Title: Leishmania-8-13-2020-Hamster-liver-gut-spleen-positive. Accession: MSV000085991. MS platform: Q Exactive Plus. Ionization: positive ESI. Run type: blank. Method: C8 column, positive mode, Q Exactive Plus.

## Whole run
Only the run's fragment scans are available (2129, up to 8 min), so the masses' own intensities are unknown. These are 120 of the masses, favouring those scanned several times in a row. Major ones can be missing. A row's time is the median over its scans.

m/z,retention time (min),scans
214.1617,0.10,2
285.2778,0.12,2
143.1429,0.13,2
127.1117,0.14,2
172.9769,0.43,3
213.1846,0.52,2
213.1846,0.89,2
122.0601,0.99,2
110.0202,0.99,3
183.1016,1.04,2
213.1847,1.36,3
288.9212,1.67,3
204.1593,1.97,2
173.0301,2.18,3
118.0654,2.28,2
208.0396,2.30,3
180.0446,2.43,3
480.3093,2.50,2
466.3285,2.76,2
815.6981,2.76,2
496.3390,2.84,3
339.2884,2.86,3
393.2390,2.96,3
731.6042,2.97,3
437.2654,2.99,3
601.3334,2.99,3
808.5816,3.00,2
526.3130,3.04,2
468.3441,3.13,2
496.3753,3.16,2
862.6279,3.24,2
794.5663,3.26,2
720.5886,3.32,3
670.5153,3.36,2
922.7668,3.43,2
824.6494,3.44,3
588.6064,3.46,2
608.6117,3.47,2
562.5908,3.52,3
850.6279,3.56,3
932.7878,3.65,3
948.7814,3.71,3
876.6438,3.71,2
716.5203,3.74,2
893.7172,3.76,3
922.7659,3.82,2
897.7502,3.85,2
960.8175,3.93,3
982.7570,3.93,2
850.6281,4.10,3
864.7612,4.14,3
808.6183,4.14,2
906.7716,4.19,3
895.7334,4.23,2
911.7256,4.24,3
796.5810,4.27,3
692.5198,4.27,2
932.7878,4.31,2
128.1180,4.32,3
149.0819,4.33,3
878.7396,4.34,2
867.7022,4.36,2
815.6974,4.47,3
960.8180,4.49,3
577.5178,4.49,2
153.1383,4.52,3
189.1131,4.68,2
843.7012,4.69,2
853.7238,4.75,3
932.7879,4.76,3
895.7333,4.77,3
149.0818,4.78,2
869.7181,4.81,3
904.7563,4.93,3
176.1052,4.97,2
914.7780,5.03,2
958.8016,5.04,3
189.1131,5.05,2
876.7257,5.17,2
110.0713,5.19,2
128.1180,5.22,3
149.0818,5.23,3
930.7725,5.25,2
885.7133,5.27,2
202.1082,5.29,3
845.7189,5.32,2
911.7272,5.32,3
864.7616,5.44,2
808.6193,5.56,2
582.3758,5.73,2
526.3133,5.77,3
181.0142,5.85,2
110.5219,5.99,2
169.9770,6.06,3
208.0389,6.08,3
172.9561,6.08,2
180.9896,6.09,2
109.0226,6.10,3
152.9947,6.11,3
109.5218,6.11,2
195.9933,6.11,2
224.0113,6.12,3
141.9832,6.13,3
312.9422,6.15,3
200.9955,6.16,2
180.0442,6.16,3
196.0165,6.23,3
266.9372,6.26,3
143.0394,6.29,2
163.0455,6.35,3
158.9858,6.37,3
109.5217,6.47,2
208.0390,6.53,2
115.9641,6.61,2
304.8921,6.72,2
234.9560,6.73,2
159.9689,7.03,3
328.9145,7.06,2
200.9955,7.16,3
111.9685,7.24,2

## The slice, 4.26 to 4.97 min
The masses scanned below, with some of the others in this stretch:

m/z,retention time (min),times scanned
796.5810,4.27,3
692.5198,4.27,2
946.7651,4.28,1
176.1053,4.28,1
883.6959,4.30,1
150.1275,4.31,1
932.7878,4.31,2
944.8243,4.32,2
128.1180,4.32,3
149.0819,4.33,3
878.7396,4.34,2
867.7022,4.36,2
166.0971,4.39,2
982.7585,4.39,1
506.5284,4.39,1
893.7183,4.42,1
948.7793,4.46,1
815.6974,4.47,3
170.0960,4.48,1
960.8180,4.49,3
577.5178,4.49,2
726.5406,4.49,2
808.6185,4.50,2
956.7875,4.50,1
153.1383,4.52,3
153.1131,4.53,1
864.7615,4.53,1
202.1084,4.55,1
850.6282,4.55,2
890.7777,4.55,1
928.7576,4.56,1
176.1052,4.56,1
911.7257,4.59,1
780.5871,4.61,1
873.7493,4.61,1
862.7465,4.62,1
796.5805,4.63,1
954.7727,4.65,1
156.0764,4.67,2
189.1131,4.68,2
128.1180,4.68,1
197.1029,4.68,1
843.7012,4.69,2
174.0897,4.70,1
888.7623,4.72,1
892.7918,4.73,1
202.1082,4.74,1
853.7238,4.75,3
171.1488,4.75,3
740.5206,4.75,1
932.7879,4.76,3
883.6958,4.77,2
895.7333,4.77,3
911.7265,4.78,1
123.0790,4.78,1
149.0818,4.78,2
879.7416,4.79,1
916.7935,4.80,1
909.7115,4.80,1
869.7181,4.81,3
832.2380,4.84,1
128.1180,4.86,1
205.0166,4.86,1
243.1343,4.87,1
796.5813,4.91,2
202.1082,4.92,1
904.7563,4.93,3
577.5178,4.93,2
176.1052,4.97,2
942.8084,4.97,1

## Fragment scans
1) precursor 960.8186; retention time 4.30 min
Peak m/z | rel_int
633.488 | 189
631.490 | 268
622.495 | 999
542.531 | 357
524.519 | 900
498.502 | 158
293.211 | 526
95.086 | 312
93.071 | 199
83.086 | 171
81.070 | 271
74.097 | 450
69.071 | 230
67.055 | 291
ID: By mass alone: 95.086 C7H11+, 93.071 C7H9+, 83.086 C6H11+, 81.070 C6H9+, 74.097 C4H12N+, 69.071 C5H9+, 67.055 C5H7+.

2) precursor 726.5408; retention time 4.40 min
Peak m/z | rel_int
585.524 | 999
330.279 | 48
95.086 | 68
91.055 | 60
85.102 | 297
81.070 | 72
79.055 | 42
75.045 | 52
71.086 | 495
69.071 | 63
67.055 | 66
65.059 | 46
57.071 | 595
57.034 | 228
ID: Likely the lipid PE O-34:1 (C39H78NO7P, [M+Na]+). Another ion of the same compound would help confirm this. (p = 0.81).
Assigned peaks:
57.034 C3H5O+
57.071 C4H9+
67.055 C5H7+
69.071 C5H9+
71.086 C5H11+
75.045 C3H7O2+
79.055 C6H7+
81.070 C6H9+
85.102 C6H13+
91.055 C7H7+
95.086 C7H11+
585.524 C37H70NaO3+

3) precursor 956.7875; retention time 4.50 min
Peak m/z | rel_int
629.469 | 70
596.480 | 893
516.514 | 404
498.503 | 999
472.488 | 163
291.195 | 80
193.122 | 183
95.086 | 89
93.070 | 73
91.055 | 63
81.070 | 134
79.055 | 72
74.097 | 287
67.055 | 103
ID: By mass alone: 95.086 C7H11+, 93.070 C7H9+, 91.055 C7H7+, 81.070 C6H9+, 79.055 C6H7+, 74.097 C4H12N+, 67.055 C5H7+.

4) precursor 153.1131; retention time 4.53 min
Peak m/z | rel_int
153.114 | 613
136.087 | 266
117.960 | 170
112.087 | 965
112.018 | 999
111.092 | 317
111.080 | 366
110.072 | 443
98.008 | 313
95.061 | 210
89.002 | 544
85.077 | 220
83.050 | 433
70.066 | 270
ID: Composition C7H13N4+; not identified further. (p = 0.94).
Assigned peaks:
70.066 C4H8N+ (C3H5N3 lost)
85.077 C4H9N2+ (C3H4N2 lost)
95.061 C5H7N2+ (C2H6N2 lost)
110.072 C5H8N3+ (C2H5N lost)
111.092 C6H11N2+ (CH2N2 lost)
112.087 C5H10N3+ (C2H3N lost)
136.087 C7H10N3+ (NH3 lost)
153.114 C7H13N4+ (precursor)

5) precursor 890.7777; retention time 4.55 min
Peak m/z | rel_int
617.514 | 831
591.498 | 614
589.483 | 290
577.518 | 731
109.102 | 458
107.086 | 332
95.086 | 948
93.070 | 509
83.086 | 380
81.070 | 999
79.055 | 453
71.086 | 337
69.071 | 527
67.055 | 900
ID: Tentative composition C55H104NO7+.
Assigned peaks:
67.055 C5H7+
69.071 C5H9+
71.086 C5H11+
79.055 C6H7+
81.070 C6H9+
83.086 C6H11+
93.070 C7H9+
95.086 C7H11+
107.086 C8H11+
109.102 C8H13+
589.483 C37H65O5+
591.498 C37H67O5+
617.514 C39H69O5+

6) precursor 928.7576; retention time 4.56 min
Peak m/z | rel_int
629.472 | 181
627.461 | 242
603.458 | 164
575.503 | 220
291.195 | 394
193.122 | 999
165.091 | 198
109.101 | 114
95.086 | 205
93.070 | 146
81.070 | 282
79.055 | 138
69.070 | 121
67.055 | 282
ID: Tentative composition C55H103NNaO8+. Another ion of the same compound would help confirm this. (p = 0.78).
Assigned peaks:
67.055 C5H7+
69.070 C5H9+
79.055 C6H7+
81.070 C6H9+
93.070 C7H9+
95.086 C7H11+
109.101 C8H13+
165.091 C10H13O2+
193.122 C12H17O2+
291.195 C16H28NaO3+
627.461 C37H64NaO6+

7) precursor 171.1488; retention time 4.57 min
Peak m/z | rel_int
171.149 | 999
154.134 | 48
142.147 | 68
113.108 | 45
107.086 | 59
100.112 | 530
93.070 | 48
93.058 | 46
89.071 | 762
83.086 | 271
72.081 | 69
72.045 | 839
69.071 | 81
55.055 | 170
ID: C9H19N2O+; most likely C9H18N2O as [M+H]+. No structure assigned. (p = 0.76).
Assigned peaks:
55.055 C4H7+
69.071 C5H9+
72.045 C3H6NO+ (C6H13N lost)
72.081 C4H10N+ (C5H9NO lost)
83.086 C6H11+ (C3H8N2O lost)
89.071 C3H9N2O+ (C6H10 lost)
93.070 C7H9+
100.112 C6H14N+ (C3H5NO lost)
107.086 C8H11+
113.108 C6H13N2+ (C3H6O lost)
171.149 C9H19N2O+ (precursor)

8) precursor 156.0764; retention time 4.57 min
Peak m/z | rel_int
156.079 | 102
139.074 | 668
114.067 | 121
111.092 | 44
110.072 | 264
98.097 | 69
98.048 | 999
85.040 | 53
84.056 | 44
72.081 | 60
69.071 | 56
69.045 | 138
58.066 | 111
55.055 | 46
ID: C6H10N3O2+; most likely C6H9N3O2 as [M+H]+. No structure assigned. (p = 0.72).
Assigned peaks:
55.055 C4H7+
58.066 C3H8N+ (C3H2N2O2 lost)
69.045 C3H5N2+ (C3H5NO2 lost)
69.071 C5H9+ (CHN3O2 lost)
72.081 C4H10N+ (C2N2O2 lost)
84.056 C3H6N3+ (C3H4O2 lost)
85.040 C3H5N2O+ (C3H5NO lost)
110.072 C5H8N3+ (CH2O2 lost)
114.067 C4H8N3O+ (C2H2O lost)
139.074 C6H9N3O+•
Chance of each structure for C6H9N3O2 [M+H]+:
histidine, NC(Cc1c[nH]cn1)C(=O)O: 0.35
none of these: 0.65

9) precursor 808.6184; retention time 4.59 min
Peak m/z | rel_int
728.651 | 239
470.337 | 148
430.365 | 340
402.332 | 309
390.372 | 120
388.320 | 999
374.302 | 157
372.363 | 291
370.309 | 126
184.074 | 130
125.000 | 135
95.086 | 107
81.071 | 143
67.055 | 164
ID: By mass alone: 95.086 C7H11+, 81.071 C6H9+, 67.055 C5H7+.

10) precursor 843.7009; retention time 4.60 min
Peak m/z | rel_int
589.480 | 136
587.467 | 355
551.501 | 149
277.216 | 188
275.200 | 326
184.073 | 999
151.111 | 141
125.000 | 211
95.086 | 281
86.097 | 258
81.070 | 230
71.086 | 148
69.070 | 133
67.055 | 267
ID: By mass alone: 95.086 C7H11+, 86.097 C5H12N+, 81.070 C6H9+, 71.086 C5H11+, 69.070 C5H9+, 67.055 C5H7+.

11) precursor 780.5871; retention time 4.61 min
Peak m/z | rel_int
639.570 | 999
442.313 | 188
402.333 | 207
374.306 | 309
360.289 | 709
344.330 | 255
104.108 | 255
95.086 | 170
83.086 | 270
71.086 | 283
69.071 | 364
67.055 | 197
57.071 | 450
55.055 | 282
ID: Likely the lipid PE O-40:5 (C45H82NO7P, [M+H]+). This scan alone may not settle the call. (p = 0.80).
Assigned peaks:
55.055 C4H7+
57.071 C4H9+
67.055 C5H7+
69.071 C5H9+
71.086 C5H11+
83.086 C6H11+
95.086 C7H11+
104.108 C5H14NO+
374.306 C24H40NO2+
639.570 C43H75O3+

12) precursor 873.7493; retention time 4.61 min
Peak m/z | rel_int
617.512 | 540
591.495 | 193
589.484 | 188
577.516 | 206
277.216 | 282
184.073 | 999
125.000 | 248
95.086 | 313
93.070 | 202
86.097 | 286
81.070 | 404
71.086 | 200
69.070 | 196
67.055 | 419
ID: By mass alone: 95.086 C7H11+, 93.070 C7H9+, 86.097 C5H12N+, 81.070 C6H9+, 71.086 C5H11+, 69.070 C5H9+, 67.055 C5H7+.

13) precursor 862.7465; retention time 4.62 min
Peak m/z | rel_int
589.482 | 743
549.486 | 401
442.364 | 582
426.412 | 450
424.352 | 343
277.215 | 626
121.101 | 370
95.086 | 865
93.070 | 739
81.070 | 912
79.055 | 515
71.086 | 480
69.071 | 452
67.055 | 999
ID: By mass alone: 121.101 C9H13+, 95.086 C7H11+, 93.070 C7H9+, 81.070 C6H9+, 79.055 C6H7+, 71.086 C5H11+, 69.071 C5H9+, 67.055 C5H7+.

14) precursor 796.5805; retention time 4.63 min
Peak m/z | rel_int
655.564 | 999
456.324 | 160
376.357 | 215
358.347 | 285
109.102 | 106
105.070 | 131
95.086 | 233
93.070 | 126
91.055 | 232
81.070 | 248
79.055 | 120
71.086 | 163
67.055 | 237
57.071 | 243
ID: Composition C45H83NO8P+; not identified further. (p = 1.00). Likely class: Glycerophospholipids.
Assigned peaks:
57.071 C4H9+
67.055 C5H7+
71.086 C5H11+
79.055 C6H7+
81.070 C6H9+
91.055 C7H7+
93.070 C7H9+
95.086 C7H11+
105.070 C8H9+
109.102 C8H13+
358.347 C25H44N+
376.357 C25H46NO+
456.324 C25H47NO4P+

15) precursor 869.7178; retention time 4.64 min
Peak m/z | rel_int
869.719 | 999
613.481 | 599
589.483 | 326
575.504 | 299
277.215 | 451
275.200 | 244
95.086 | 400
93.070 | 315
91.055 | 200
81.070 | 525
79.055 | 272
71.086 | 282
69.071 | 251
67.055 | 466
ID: Tentative composition C53H98NaO7+.
Assigned peaks:
67.055 C5H7+
69.071 C5H9+
71.086 C5H11+
79.055 C6H7+
81.070 C6H9+
91.055 C7H7+
93.070 C7H9+
95.086 C7H11+
277.215 C16H30NaO2+
613.481 C37H66NaO5+
869.719 C53H98NaO7+ (precursor)

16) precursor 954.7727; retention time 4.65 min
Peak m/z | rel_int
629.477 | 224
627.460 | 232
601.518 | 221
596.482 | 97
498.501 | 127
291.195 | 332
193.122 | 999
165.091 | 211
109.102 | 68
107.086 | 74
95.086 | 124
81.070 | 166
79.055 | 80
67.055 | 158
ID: By mass alone: 109.102 C8H13+, 107.086 C8H11+, 95.086 C7H11+, 81.070 C6H9+, 79.055 C6H7+, 67.055 C5H7+.

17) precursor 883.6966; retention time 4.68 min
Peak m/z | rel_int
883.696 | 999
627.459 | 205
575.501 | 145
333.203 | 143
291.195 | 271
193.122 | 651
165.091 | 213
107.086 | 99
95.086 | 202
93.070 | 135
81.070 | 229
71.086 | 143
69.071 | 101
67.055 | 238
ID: By mass alone: 107.086 C8H11+, 95.086 C7H11+, 93.070 C7H9+, 81.070 C6H9+, 71.086 C5H11+, 69.071 C5H9+, 67.055 C5H7+.

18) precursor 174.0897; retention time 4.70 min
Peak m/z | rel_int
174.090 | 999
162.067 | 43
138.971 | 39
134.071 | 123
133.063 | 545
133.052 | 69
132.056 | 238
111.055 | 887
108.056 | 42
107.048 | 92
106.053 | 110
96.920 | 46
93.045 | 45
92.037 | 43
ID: By mass alone: 134.071 C7H8N3+, 132.056 C7H6N3+.

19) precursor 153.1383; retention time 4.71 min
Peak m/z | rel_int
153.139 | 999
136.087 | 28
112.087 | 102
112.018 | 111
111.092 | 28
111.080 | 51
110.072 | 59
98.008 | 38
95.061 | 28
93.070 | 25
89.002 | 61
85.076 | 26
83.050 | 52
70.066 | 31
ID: Composition C9H17N2+; not identified further. Another ion of the same compound would help confirm this.

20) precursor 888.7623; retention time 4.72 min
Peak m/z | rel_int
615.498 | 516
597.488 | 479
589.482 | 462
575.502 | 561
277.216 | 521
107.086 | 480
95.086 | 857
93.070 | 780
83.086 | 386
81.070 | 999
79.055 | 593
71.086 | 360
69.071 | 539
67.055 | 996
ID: Tentative composition C55H102NO7+.
Assigned peaks:
67.055 C5H7+
69.071 C5H9+
71.086 C5H11+
79.055 C6H7+
81.070 C6H9+
83.086 C6H11+
93.070 C7H9+
95.086 C7H11+
107.086 C8H11+
589.482 C37H65O5+
615.498 C39H67O5+

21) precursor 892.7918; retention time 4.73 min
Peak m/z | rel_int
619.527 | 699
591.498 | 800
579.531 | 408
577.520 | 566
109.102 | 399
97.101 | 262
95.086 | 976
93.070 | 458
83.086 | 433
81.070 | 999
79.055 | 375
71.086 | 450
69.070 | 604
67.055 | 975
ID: Tentative composition C55H106NO7+.
Assigned peaks:
67.055 C5H7+
69.070 C5H9+
71.086 C5H11+
79.055 C6H7+
81.070 C6H9+
83.086 C6H11+
93.070 C7H9+
95.086 C7H11+
97.101 C7H13+
109.102 C8H13+
577.520 C37H69O4+
591.498 C37H67O5+

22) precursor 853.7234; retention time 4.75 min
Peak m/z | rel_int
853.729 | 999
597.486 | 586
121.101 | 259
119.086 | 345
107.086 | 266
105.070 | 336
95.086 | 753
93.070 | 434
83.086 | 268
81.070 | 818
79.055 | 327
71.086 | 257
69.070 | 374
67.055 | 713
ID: C53H98NaO6+; most likely C53H98O6 as [M+Na]+. No structure assigned. (p = 0.72).
Assigned peaks:
67.055 C5H7+
69.070 C5H9+
71.086 C5H11+
79.055 C6H7+
81.070 C6H9+
83.086 C6H11+
93.070 C7H9+
95.086 C7H11+
105.070 C8H9+
107.086 C8H11+
119.086 C9H11+
121.101 C9H13+
597.486 C37H66NaO4+
853.729 C53H98NaO6+ (precursor)

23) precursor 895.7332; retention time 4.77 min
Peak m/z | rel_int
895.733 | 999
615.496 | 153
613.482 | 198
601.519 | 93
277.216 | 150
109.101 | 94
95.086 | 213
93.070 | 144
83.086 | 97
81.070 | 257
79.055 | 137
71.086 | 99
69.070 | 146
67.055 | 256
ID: By mass alone: 109.101 C8H13+, 95.086 C7H11+, 93.070 C7H9+, 83.086 C6H11+, 81.070 C6H9+, 79.055 C6H7+, 71.086 C5H11+, 69.070 C5H9+, 67.055 C5H7+.

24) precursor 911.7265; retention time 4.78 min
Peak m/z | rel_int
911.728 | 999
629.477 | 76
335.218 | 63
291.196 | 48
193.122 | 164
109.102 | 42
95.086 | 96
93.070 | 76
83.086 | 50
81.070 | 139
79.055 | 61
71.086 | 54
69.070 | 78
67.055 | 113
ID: By mass alone: 109.102 C8H13+, 95.086 C7H11+, 93.070 C7H9+, 83.086 C6H11+, 81.070 C6H9+, 79.055 C6H7+, 71.086 C5H11+, 69.070 C5H9+, 67.055 C5H7+.

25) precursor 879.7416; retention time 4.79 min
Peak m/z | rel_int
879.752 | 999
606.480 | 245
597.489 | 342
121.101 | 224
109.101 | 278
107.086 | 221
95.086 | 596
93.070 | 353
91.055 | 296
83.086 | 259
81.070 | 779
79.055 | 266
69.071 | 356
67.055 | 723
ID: Tentative composition C57H99O6+. (p = 0.65).
Assigned peaks:
67.055 C5H7+
69.071 C5H9+
79.055 C6H7+
81.070 C6H9+
83.086 C6H11+
91.055 C7H7+
93.070 C7H9+
95.086 C7H11+
107.086 C8H11+
109.101 C8H13+
121.101 C9H13+
597.489 C39H65O4+
879.752 C57H99O6+ (precursor)

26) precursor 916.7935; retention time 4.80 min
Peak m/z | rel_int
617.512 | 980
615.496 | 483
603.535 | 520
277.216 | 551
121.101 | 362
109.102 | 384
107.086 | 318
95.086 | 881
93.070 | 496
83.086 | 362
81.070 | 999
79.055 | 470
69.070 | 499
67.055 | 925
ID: Tentative composition C57H106NO7+.
Assigned peaks:
67.055 C5H7+
69.070 C5H9+
79.055 C6H7+
81.070 C6H9+
83.086 C6H11+
93.070 C7H9+
95.086 C7H11+
107.086 C8H11+
109.102 C8H13+
121.101 C9H13+
277.216 C18H29O2+
603.535 C39H71O4+

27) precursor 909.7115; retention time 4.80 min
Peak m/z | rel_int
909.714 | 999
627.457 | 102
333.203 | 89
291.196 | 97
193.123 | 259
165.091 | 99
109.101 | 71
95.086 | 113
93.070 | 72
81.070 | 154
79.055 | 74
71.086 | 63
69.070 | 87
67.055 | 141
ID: Tentative composition C55H98NaO8+.
Assigned peaks:
67.055 C5H7+
69.070 C5H9+
71.086 C5H11+
79.055 C6H7+
81.070 C6H9+
93.070 C7H9+
95.086 C7H11+
109.101 C8H13+
165.091 C10H13O2+
193.123 C12H17O2+
291.196 C18H27O3+
333.203 C18H30NaO4+
909.714 C55H98NaO8+ (precursor)

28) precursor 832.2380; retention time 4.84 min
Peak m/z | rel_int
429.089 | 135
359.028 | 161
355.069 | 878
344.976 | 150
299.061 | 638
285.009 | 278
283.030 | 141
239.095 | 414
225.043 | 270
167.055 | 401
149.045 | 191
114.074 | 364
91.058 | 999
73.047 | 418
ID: Likely siloxane background ion. (p = 0.95)

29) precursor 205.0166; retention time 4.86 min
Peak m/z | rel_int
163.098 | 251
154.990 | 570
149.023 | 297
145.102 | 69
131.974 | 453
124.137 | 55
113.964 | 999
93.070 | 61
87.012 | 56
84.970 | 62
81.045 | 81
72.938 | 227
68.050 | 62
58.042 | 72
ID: Likely inorganic or metal-containing ion. (p = 0.80)

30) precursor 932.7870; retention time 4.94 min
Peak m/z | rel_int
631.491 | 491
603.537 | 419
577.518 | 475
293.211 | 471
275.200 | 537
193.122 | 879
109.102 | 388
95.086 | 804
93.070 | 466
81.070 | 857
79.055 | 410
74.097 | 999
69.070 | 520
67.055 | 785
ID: By mass alone: 109.102 C8H13+, 95.086 C7H11+, 93.070 C7H9+, 81.070 C6H9+, 79.055 C6H7+, 74.097 C4H12N+, 69.070 C5H9+, 67.055 C5H7+.

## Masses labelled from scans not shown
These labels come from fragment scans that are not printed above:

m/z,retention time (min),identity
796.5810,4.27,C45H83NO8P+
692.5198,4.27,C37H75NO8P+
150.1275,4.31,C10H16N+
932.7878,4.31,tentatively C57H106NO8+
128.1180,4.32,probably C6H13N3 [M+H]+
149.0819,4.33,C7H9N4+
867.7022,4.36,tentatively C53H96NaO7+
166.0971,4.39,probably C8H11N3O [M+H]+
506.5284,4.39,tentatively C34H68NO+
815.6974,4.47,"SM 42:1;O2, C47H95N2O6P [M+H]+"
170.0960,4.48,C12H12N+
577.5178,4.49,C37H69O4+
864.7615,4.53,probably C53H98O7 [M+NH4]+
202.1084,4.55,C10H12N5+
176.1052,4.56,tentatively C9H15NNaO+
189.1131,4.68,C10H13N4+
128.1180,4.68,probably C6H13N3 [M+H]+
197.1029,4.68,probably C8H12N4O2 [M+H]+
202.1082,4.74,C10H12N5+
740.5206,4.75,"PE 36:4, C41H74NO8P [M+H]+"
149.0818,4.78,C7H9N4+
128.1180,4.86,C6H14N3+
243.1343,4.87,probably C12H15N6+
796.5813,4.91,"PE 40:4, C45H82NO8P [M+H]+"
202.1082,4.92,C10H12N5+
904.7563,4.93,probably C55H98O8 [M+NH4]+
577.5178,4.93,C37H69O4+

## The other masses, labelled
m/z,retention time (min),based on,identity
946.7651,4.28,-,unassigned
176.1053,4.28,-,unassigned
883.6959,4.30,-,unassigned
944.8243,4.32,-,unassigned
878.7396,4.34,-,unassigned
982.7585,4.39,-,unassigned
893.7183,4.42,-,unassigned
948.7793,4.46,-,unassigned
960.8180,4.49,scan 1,unassigned
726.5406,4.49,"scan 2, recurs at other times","likely PE O-34:1, C39H78NO7P [M+Na]+ (perhaps background, or a peak's tail)"
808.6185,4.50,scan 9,unassigned
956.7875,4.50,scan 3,unassigned
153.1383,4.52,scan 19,probably C9H17N2+
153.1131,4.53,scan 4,C7H13N4+
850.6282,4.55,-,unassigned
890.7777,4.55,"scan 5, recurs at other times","tentatively C55H104NO7+ (perhaps background, or a peak's tail)"
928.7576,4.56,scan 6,tentatively C55H103NNaO8+
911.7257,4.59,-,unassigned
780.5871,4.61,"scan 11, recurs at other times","likely PE O-40:5, C45H82NO7P [M+H]+ (perhaps background, or a peak's tail)"
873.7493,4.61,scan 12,unassigned
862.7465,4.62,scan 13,unassigned
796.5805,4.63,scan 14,C45H83NO8P+
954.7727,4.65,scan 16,unassigned
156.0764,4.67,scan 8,probably C6H9N3O2 [M+H]+
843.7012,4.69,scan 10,unassigned
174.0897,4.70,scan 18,unassigned
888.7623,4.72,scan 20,tentatively C55H102NO7+
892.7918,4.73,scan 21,tentatively C55H106NO7+
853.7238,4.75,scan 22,probably C53H98O6 [M+Na]+
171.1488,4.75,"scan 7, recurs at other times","probably C9H18N2O [M+H]+ (perhaps background, or a peak's tail)"
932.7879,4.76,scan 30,unassigned
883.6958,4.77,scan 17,unassigned
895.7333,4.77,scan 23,unassigned
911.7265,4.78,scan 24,unassigned
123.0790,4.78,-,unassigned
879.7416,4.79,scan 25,tentatively C57H99O6+
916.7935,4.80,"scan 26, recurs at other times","tentatively C57H106NO7+ (perhaps background, or a peak's tail)"
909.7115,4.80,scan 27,tentatively C55H98NaO8+
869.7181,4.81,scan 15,tentatively C53H98NaO7+
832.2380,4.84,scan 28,probably a siloxane background ion
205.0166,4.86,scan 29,probably an inorganic or metal-containing ion
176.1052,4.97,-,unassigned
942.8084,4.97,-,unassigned